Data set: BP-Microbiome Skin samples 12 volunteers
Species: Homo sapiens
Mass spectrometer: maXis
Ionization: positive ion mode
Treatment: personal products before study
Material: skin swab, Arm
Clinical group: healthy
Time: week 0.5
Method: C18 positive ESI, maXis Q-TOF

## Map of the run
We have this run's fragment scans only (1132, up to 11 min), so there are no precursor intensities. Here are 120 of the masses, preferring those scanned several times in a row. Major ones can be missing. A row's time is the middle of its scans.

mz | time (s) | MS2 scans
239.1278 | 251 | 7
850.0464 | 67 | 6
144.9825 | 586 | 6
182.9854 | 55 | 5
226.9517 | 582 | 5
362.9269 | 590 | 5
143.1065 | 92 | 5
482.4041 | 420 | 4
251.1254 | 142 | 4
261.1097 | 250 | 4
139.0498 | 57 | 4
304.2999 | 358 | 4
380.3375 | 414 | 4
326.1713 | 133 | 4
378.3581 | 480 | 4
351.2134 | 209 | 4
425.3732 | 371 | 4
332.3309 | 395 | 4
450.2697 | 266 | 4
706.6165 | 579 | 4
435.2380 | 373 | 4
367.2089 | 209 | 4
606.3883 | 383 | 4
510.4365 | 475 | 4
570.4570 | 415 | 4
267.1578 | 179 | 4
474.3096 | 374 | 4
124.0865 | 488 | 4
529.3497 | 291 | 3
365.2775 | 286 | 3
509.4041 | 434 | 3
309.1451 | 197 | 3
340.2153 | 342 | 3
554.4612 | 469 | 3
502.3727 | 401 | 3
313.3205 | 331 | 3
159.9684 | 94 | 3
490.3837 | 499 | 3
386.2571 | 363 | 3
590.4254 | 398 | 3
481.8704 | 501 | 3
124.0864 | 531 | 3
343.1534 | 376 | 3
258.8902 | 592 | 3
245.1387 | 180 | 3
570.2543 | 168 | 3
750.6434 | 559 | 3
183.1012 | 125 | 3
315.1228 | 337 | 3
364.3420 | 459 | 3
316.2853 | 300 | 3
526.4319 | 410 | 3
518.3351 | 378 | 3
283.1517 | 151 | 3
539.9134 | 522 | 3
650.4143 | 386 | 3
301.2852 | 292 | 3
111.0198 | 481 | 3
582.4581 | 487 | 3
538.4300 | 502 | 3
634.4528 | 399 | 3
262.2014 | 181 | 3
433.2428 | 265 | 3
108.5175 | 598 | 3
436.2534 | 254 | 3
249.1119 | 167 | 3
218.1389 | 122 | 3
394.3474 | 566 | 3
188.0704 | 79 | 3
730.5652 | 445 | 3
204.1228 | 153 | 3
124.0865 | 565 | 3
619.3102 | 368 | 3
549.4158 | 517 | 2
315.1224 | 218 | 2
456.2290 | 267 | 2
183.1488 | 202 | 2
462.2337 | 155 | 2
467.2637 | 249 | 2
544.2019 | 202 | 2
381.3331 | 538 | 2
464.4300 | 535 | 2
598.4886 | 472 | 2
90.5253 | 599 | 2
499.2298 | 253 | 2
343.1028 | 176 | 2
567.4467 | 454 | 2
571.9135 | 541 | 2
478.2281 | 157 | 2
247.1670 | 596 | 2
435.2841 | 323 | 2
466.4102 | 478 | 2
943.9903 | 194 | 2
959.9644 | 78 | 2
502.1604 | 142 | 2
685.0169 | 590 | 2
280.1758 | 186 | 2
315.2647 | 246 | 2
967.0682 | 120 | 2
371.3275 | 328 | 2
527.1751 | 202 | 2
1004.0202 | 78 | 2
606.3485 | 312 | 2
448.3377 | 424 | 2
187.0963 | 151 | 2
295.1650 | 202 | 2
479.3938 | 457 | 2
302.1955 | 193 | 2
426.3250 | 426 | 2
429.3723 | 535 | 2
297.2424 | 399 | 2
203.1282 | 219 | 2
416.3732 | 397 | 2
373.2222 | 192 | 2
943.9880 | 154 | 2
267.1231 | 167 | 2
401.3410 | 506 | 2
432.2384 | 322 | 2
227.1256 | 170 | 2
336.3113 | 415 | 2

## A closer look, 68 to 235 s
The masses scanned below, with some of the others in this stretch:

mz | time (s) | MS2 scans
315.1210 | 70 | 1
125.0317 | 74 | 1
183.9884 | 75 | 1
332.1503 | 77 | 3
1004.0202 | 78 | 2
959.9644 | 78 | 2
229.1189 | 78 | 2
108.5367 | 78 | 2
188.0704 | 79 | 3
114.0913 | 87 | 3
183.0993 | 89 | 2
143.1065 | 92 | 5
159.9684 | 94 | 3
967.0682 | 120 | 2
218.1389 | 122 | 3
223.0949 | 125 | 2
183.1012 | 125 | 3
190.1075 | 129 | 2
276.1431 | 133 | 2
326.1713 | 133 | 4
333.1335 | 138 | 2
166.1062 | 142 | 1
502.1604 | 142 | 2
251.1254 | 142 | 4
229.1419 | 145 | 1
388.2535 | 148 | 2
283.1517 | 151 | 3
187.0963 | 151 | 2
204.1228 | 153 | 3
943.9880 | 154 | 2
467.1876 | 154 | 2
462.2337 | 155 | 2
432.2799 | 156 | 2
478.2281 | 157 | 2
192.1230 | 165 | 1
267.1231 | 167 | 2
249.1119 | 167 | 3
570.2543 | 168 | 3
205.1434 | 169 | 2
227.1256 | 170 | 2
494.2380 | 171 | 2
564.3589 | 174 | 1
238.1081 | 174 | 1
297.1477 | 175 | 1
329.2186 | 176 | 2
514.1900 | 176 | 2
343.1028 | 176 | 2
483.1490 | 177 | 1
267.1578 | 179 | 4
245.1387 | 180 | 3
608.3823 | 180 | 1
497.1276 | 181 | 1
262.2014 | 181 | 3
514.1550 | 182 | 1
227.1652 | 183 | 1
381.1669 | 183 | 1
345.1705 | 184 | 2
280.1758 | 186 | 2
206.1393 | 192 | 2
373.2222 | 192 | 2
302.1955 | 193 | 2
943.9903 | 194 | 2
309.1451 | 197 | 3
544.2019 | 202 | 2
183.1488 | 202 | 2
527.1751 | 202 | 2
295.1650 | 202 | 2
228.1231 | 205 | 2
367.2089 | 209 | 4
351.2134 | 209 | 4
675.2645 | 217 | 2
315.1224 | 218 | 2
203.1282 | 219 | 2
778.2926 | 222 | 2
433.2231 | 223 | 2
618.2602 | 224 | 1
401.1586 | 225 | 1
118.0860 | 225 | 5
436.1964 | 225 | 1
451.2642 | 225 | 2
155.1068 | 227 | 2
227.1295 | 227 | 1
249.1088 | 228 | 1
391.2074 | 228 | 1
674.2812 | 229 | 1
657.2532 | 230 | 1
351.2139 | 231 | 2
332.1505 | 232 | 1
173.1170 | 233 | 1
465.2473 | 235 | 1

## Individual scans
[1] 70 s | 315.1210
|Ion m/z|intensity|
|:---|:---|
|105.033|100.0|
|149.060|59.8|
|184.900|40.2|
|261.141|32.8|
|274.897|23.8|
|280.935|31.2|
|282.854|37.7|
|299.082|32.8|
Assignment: Ion formula probably C16H20NaO5+. Some main peaks are unassigned, so the spectrum may be mixed.

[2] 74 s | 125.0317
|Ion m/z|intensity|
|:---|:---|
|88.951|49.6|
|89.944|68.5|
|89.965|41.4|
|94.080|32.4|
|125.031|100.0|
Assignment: Ion formula probably C3H6N2NaO2+. Another ion of the same compound would help confirm this.

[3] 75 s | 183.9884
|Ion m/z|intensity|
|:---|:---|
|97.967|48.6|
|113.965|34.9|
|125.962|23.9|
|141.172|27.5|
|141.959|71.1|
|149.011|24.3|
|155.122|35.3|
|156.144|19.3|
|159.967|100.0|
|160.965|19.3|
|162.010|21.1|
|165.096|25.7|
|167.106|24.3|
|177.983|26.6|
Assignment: Likely inorganic or metal-containing ion. A better scan would help confirm this.

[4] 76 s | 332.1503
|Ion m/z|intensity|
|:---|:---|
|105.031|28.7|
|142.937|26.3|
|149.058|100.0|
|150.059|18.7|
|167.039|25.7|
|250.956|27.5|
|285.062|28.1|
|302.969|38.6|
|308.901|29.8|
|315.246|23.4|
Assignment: Ion formula probably C18H22NO5+. A better scan would help confirm this. Some main peaks are unassigned, so the spectrum may be mixed.

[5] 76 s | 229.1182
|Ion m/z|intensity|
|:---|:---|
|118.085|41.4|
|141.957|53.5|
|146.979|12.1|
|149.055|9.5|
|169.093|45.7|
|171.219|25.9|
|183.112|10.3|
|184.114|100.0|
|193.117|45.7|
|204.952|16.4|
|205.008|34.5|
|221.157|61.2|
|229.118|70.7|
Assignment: The ion is C10H17N2O4+. A better scan would help confirm this. Some main peaks are unassigned, so the spectrum may be mixed.

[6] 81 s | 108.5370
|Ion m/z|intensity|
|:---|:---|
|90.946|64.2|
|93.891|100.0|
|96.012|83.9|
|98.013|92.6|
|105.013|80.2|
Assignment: Likely inorganic or metal-containing ion. A better scan would help confirm this.

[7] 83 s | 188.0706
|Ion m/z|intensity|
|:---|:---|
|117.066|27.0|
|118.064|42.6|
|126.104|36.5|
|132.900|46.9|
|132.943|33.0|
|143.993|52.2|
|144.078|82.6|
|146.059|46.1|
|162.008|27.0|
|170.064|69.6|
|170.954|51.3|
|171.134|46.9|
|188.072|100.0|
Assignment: The ion is C11H10NO2+.

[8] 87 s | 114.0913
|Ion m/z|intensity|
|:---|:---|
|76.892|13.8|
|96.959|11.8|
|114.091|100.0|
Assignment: Ion formula probably C6H12NO+. A better scan would help confirm this.

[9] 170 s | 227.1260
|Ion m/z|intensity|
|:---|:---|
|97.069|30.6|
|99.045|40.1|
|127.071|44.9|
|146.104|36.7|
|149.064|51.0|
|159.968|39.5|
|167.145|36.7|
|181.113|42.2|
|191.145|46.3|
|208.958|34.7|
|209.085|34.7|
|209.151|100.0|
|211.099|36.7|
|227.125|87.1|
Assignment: The ion is C10H20NaO4+. Another ion of the same compound would help confirm this. Some main peaks are unassigned, so the spectrum may be mixed.

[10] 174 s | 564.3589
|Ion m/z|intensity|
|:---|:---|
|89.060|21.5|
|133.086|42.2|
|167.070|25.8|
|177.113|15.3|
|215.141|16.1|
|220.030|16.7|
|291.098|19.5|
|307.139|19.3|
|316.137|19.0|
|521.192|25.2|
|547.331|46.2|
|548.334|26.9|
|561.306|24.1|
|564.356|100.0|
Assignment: Ion formula probably C24H54NO13+.

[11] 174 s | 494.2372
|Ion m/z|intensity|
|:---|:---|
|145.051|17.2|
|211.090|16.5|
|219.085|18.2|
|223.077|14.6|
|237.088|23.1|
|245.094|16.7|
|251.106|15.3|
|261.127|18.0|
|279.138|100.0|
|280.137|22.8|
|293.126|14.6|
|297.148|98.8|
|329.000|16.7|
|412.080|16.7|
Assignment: Ion formula probably C25H36NO9+. A better scan would help confirm this.
Assigned peaks:
145.051: C6H9O4+
219.085: C9H15O6+
245.094: C18H13O+
251.106: C17H15O2+
261.127: C19H17O+
280.137: C11H22NO7+
297.148: C19H21O3+

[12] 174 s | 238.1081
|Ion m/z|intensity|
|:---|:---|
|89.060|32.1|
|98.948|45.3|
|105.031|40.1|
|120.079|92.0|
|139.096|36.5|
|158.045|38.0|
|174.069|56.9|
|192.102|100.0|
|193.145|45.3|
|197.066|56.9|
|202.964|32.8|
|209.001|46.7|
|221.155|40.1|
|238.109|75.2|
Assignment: C12H16NO4+; most likely C12H15NO4 as [M+H]+. No structure assigned. Some main peaks are unassigned, so the spectrum may be mixed.

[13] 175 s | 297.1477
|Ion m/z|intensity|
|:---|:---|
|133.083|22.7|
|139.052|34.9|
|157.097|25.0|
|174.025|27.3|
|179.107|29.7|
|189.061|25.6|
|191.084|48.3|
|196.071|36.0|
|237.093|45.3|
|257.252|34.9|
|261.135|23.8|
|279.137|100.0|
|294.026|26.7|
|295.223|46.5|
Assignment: Ion formula probably C19H21O3+. A better scan would help confirm this. Some main peaks are unassigned, so the spectrum may be mixed.

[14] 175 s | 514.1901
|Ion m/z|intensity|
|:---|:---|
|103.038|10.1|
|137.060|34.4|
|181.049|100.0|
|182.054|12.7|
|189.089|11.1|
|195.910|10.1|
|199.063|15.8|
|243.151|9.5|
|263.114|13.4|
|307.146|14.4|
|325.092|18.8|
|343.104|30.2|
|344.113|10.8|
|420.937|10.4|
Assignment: Ion formula probably C23H32NO12+.
Assigned peaks:
103.038: C4H7O3+
137.060: C8H9O2+
181.049: C9H9O4+
263.114: C11H19O7+
325.092: C15H17O8+
343.104: C15H19O9+
Chance of each structure for C23H28O12 [M+NH4]+:
COc1cc(C(=O)OCC2OC(OCCc3ccc(O)c(O)c3)C(O)C(O)C2O)cc(OC)c1O (0.13)
COc1cc(CO)ccc1OC1OC(COC(=O)c2cc(OC)c(O)c(OC)c2)C(O)C(O)C1O (0.07)
COc1cc(C(=O)OCC2OC(Oc3cc(CCO)ccc3O)C(O)C(O)C2O)cc(OC)c1O (0.06)
COc1cc(C(=O)OCC2OC(Oc3ccc(CCO)cc3O)C(O)C(O)C2O)cc(OC)c1O (0.05)
something else (0.69)

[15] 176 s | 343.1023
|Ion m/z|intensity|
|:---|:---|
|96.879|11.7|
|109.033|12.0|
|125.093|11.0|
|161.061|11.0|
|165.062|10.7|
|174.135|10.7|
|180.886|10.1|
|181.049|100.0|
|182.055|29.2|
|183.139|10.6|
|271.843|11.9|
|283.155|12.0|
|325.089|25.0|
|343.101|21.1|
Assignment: Ion formula probably C15H19O9+. A better scan would help confirm this.

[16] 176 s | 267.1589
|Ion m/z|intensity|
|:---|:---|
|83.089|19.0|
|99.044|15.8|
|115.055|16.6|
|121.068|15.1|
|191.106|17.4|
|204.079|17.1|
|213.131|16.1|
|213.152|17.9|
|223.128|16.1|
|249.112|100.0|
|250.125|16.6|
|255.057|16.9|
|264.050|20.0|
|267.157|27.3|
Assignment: Ion formula probably C15H23O4+. A better scan would help confirm this. Some main peaks are unassigned, so the spectrum may be mixed.

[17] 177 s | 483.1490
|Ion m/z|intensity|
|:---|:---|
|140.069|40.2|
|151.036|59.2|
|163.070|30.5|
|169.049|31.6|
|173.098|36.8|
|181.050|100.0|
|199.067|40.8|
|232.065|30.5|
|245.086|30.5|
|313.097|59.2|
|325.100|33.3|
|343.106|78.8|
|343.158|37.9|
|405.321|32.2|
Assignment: The ion is C22H27O12+. A better scan would help confirm this. Some main peaks are unassigned, so the spectrum may be mixed.

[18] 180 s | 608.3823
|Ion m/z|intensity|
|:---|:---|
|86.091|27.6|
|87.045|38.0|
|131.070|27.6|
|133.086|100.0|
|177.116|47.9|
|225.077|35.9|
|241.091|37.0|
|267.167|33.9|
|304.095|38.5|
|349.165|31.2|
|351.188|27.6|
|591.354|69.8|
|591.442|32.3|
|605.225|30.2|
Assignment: Ion formula probably C26H58NO14+.

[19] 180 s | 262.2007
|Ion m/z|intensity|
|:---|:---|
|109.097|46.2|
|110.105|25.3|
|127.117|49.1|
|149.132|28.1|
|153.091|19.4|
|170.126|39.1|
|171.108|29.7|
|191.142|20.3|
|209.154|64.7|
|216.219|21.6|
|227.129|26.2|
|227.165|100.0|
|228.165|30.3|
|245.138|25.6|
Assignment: Ion formula probably C13H28NO4+. Some main peaks are unassigned, so the spectrum may be mixed.

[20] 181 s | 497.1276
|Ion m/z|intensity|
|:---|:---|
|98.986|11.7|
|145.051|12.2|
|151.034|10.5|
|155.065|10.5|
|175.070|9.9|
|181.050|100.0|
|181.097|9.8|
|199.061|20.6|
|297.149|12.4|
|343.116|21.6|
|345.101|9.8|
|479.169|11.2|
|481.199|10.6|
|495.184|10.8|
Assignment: Ion formula probably C22H25O13+. A better scan would help confirm this.
Assigned peaks:
181.050: C9H9O4+
199.061: C9H11O5+
297.149: C19H21O3+
343.116: C19H19O6+
Chance of each structure for C22H24O13 [M+H]+:
COc1cc(C(=O)OCC2OC(Oc3ccc(O)c(C(=O)O)c3)C(O)C(O)C2O)cc(OC)c1O (0.07)
COc1cc(C(=O)OCC2OC(Oc3cc(C(=O)O)ccc3O)C(O)C(O)C2O)cc(OC)c1O (0.05)
something else (0.88)

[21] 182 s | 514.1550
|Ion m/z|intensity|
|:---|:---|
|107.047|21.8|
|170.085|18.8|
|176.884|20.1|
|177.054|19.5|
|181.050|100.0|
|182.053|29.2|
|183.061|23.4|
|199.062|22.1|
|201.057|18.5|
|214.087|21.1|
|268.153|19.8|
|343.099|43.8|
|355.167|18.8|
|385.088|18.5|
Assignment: Ion formula probably C22H28NO13+.

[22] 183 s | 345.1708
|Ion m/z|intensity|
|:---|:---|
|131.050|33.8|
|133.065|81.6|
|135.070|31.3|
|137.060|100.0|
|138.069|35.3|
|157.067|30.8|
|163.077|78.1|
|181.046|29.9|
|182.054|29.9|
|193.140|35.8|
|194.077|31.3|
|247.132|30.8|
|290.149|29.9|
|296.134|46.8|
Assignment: C20H25O5+; most likely C20H24O5 as [M+H]+. No structure assigned. Some main peaks are unassigned, so the spectrum may be mixed.

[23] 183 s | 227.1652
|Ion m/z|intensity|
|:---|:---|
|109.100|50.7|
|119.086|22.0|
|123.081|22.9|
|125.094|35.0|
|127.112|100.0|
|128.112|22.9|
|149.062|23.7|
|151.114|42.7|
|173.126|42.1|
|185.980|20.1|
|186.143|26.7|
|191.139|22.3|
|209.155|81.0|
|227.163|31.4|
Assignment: Ion formula probably C13H23O3+. Some main peaks are unassigned, so the spectrum may be mixed.

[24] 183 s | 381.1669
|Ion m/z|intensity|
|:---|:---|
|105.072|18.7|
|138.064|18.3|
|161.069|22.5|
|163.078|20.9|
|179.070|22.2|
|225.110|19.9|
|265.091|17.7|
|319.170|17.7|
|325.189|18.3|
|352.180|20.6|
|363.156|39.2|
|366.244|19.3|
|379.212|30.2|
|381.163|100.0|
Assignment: Ion formula probably C21H26NaO5+.

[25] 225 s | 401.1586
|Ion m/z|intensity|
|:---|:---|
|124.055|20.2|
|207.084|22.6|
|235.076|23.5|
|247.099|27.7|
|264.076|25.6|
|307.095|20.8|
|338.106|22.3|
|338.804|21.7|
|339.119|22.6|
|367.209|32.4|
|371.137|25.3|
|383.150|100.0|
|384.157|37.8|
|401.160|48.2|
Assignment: Ion formula probably C22H25O7+. A better scan would help confirm this. Some main peaks are unassigned, so the spectrum may be mixed.

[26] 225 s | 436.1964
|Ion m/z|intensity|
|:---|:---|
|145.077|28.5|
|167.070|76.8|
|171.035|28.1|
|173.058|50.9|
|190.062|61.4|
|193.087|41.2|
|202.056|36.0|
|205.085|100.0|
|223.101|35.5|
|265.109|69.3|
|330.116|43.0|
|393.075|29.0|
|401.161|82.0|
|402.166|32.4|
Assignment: Ion formula probably C22H30NO8+.
Assigned peaks:
167.070: C9H11O3+
193.087: C11H13O3+
202.056: C4H12NO8+
205.085: C12H13O3+
265.109: C14H17O5+
330.116: C14H20NO8+
401.161: C22H25O7+ (loss of H2O + NH3)

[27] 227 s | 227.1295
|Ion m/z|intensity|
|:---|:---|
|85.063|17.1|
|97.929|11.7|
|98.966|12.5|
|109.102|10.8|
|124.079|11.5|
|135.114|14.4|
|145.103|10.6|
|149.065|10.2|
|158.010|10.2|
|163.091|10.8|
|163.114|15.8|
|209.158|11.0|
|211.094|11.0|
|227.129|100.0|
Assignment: The ion is C12H19O4+. A better scan would help confirm this. Some main peaks are unassigned, so the spectrum may be mixed.

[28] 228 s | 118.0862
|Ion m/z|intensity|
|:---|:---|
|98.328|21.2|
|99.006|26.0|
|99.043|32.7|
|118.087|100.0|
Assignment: Ion formula probably C5H12NO2+.

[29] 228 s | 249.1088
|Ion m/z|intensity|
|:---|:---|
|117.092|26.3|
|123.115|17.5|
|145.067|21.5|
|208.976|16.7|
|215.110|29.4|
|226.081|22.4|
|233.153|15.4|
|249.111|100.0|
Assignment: Ion formula probably C12H18NaO4+. Another ion of the same compound would help confirm this.

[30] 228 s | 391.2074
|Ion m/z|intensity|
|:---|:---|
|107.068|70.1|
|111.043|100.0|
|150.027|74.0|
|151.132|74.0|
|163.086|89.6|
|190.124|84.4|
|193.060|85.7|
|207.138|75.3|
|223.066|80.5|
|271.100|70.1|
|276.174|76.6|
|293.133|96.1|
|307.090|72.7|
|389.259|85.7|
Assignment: Ion formula probably C20H32NaO6+. Another ion of the same compound would help confirm this. Some main peaks are unassigned, so the spectrum may be mixed.

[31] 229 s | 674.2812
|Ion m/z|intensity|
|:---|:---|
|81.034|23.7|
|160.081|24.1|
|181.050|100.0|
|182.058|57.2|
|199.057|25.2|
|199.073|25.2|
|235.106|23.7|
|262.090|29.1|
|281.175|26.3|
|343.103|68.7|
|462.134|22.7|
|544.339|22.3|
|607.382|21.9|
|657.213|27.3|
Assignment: Ion formula probably C34H44NO13+. A better scan would help confirm this.
Assigned peaks:
81.034: C5H5O+
181.050: C9H9O4+
182.058: C12H8NO+
262.090: C10H16NO7+
281.175: C16H25O4+
343.103: C15H19O9+

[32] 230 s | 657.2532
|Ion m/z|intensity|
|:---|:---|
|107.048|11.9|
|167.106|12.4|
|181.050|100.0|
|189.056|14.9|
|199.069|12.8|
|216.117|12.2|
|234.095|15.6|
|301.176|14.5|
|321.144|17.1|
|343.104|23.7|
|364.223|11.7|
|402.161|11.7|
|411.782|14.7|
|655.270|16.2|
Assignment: Ion formula probably C34H41O13+. Another ion of the same compound would help confirm this.
Assigned peaks:
107.048: C7H7O+
167.106: C10H15O2+
181.050: C9H9O4+
189.056: C11H9O3+
343.104: C15H19O9+

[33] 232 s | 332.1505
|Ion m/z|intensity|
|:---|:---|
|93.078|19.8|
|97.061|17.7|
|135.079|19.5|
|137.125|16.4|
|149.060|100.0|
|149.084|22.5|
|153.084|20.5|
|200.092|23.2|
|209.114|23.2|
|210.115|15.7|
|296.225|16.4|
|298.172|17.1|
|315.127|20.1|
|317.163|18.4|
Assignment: Ion formula probably C18H22NO5+. A better scan would help confirm this.

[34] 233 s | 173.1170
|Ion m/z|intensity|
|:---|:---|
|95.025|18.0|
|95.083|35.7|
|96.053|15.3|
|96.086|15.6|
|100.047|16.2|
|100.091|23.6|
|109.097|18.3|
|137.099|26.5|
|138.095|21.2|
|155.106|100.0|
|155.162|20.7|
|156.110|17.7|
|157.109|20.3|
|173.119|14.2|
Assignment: Ion formula probably C9H17O3+. Some main peaks are unassigned, so the spectrum may be mixed.

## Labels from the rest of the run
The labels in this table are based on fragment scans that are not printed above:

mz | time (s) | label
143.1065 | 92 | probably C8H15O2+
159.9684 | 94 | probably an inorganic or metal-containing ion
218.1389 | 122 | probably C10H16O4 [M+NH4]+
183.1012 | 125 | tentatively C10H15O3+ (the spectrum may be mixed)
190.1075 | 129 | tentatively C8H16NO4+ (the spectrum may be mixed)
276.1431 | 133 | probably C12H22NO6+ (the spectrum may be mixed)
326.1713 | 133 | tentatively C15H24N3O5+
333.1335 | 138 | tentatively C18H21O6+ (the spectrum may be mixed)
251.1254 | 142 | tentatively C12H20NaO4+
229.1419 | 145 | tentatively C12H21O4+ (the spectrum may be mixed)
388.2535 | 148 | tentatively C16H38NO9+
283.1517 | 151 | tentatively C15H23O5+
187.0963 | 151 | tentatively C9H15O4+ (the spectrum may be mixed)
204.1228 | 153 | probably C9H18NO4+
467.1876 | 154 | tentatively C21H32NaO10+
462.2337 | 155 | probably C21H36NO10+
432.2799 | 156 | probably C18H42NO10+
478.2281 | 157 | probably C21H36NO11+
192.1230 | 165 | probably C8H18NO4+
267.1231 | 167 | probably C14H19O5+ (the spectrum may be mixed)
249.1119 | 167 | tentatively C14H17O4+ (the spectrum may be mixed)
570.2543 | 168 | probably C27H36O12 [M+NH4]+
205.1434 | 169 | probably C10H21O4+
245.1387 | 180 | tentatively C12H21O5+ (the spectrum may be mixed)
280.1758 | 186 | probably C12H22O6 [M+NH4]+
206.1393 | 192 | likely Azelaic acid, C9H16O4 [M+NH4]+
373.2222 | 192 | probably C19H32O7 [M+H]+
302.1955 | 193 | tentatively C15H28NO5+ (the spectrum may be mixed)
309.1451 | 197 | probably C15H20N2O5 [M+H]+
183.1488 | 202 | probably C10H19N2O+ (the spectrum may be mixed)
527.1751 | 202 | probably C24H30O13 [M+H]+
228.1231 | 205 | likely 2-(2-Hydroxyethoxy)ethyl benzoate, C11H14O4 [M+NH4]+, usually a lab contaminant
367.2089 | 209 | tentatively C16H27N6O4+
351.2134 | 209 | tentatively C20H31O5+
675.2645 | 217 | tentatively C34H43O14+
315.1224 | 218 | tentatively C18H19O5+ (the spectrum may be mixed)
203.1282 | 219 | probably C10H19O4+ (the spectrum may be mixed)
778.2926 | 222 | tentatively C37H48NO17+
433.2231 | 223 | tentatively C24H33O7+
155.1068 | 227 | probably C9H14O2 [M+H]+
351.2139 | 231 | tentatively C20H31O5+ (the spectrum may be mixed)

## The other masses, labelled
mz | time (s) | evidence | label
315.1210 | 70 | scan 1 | tentatively C16H20NaO5+ (the spectrum may be mixed)
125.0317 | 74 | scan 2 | tentatively C3H6N2NaO2+
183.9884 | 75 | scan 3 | probably an inorganic or metal-containing ion
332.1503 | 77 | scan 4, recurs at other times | tentatively C18H22NO5+ (the spectrum may be mixed) (perhaps background, or a peak's tail)
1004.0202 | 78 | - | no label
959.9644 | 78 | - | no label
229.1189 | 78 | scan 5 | probably C10H17N2O4+ (the spectrum may be mixed)
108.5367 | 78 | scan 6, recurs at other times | probably an inorganic or metal-containing ion (perhaps background, or a peak's tail)
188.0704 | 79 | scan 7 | probably C11H10NO2+
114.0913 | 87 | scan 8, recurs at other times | tentatively C6H12NO+ (perhaps background, or a peak's tail)
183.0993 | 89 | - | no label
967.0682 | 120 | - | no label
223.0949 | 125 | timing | probably [M+Na]+ of the molecule that gives 218.1389 (C10H16O4)
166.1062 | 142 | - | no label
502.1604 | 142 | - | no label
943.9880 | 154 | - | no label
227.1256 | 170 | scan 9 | probably C10H20NaO4+ (the spectrum may be mixed)
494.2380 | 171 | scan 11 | tentatively C25H36NO9+
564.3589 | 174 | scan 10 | tentatively C24H54NO13+
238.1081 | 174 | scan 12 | probably C12H15NO4 [M+H]+ (the spectrum may be mixed)
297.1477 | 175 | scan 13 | tentatively C19H21O3+ (the spectrum may be mixed)
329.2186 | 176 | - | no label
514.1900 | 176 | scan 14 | tentatively C23H32NO12+
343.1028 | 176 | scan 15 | tentatively C15H19O9+
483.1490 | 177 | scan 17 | probably C22H27O12+ (the spectrum may be mixed)
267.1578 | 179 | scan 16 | tentatively C15H23O4+ (the spectrum may be mixed)
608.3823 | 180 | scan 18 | tentatively C26H58NO14+
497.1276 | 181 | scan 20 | tentatively C22H25O13+
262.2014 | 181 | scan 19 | tentatively C13H28NO4+ (the spectrum may be mixed)
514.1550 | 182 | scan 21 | tentatively C22H28NO13+
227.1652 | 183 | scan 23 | tentatively C13H23O3+ (the spectrum may be mixed)
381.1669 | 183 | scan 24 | tentatively C21H26NaO5+
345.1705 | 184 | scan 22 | probably C20H24O5 [M+H]+ (the spectrum may be mixed)
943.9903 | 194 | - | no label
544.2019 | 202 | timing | probably [M+NH4]+ of the molecule that gives 527.1751 (C24H30O13)
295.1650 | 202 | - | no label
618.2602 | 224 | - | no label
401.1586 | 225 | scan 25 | tentatively C22H25O7+ (the spectrum may be mixed)
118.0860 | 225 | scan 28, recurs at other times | tentatively C5H12NO2+ (perhaps background, or a peak's tail)
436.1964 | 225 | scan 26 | tentatively C22H30NO8+
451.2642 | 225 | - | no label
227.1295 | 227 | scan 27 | probably C12H19O4+ (the spectrum may be mixed)
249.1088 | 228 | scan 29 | tentatively C12H18NaO4+
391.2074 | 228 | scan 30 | tentatively C20H32NaO6+ (the spectrum may be mixed)
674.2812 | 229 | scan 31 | tentatively C34H44NO13+
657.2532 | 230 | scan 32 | tentatively C34H41O13+
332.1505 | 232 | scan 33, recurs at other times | tentatively C18H22NO5+ (perhaps background, or a peak's tail)
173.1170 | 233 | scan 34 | tentatively C9H17O3+ (the spectrum may be mixed)
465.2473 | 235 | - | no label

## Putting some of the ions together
- At 122 s, 2 masses probably come from one molecule, C10H16O4: 218.1389 [M+NH4]+ and 223.0949 [M+Na]+.
- At 202 s, 2 masses probably come from one molecule, C24H30O13: 527.1751 [M+H]+ and 544.2019 [M+NH4]+.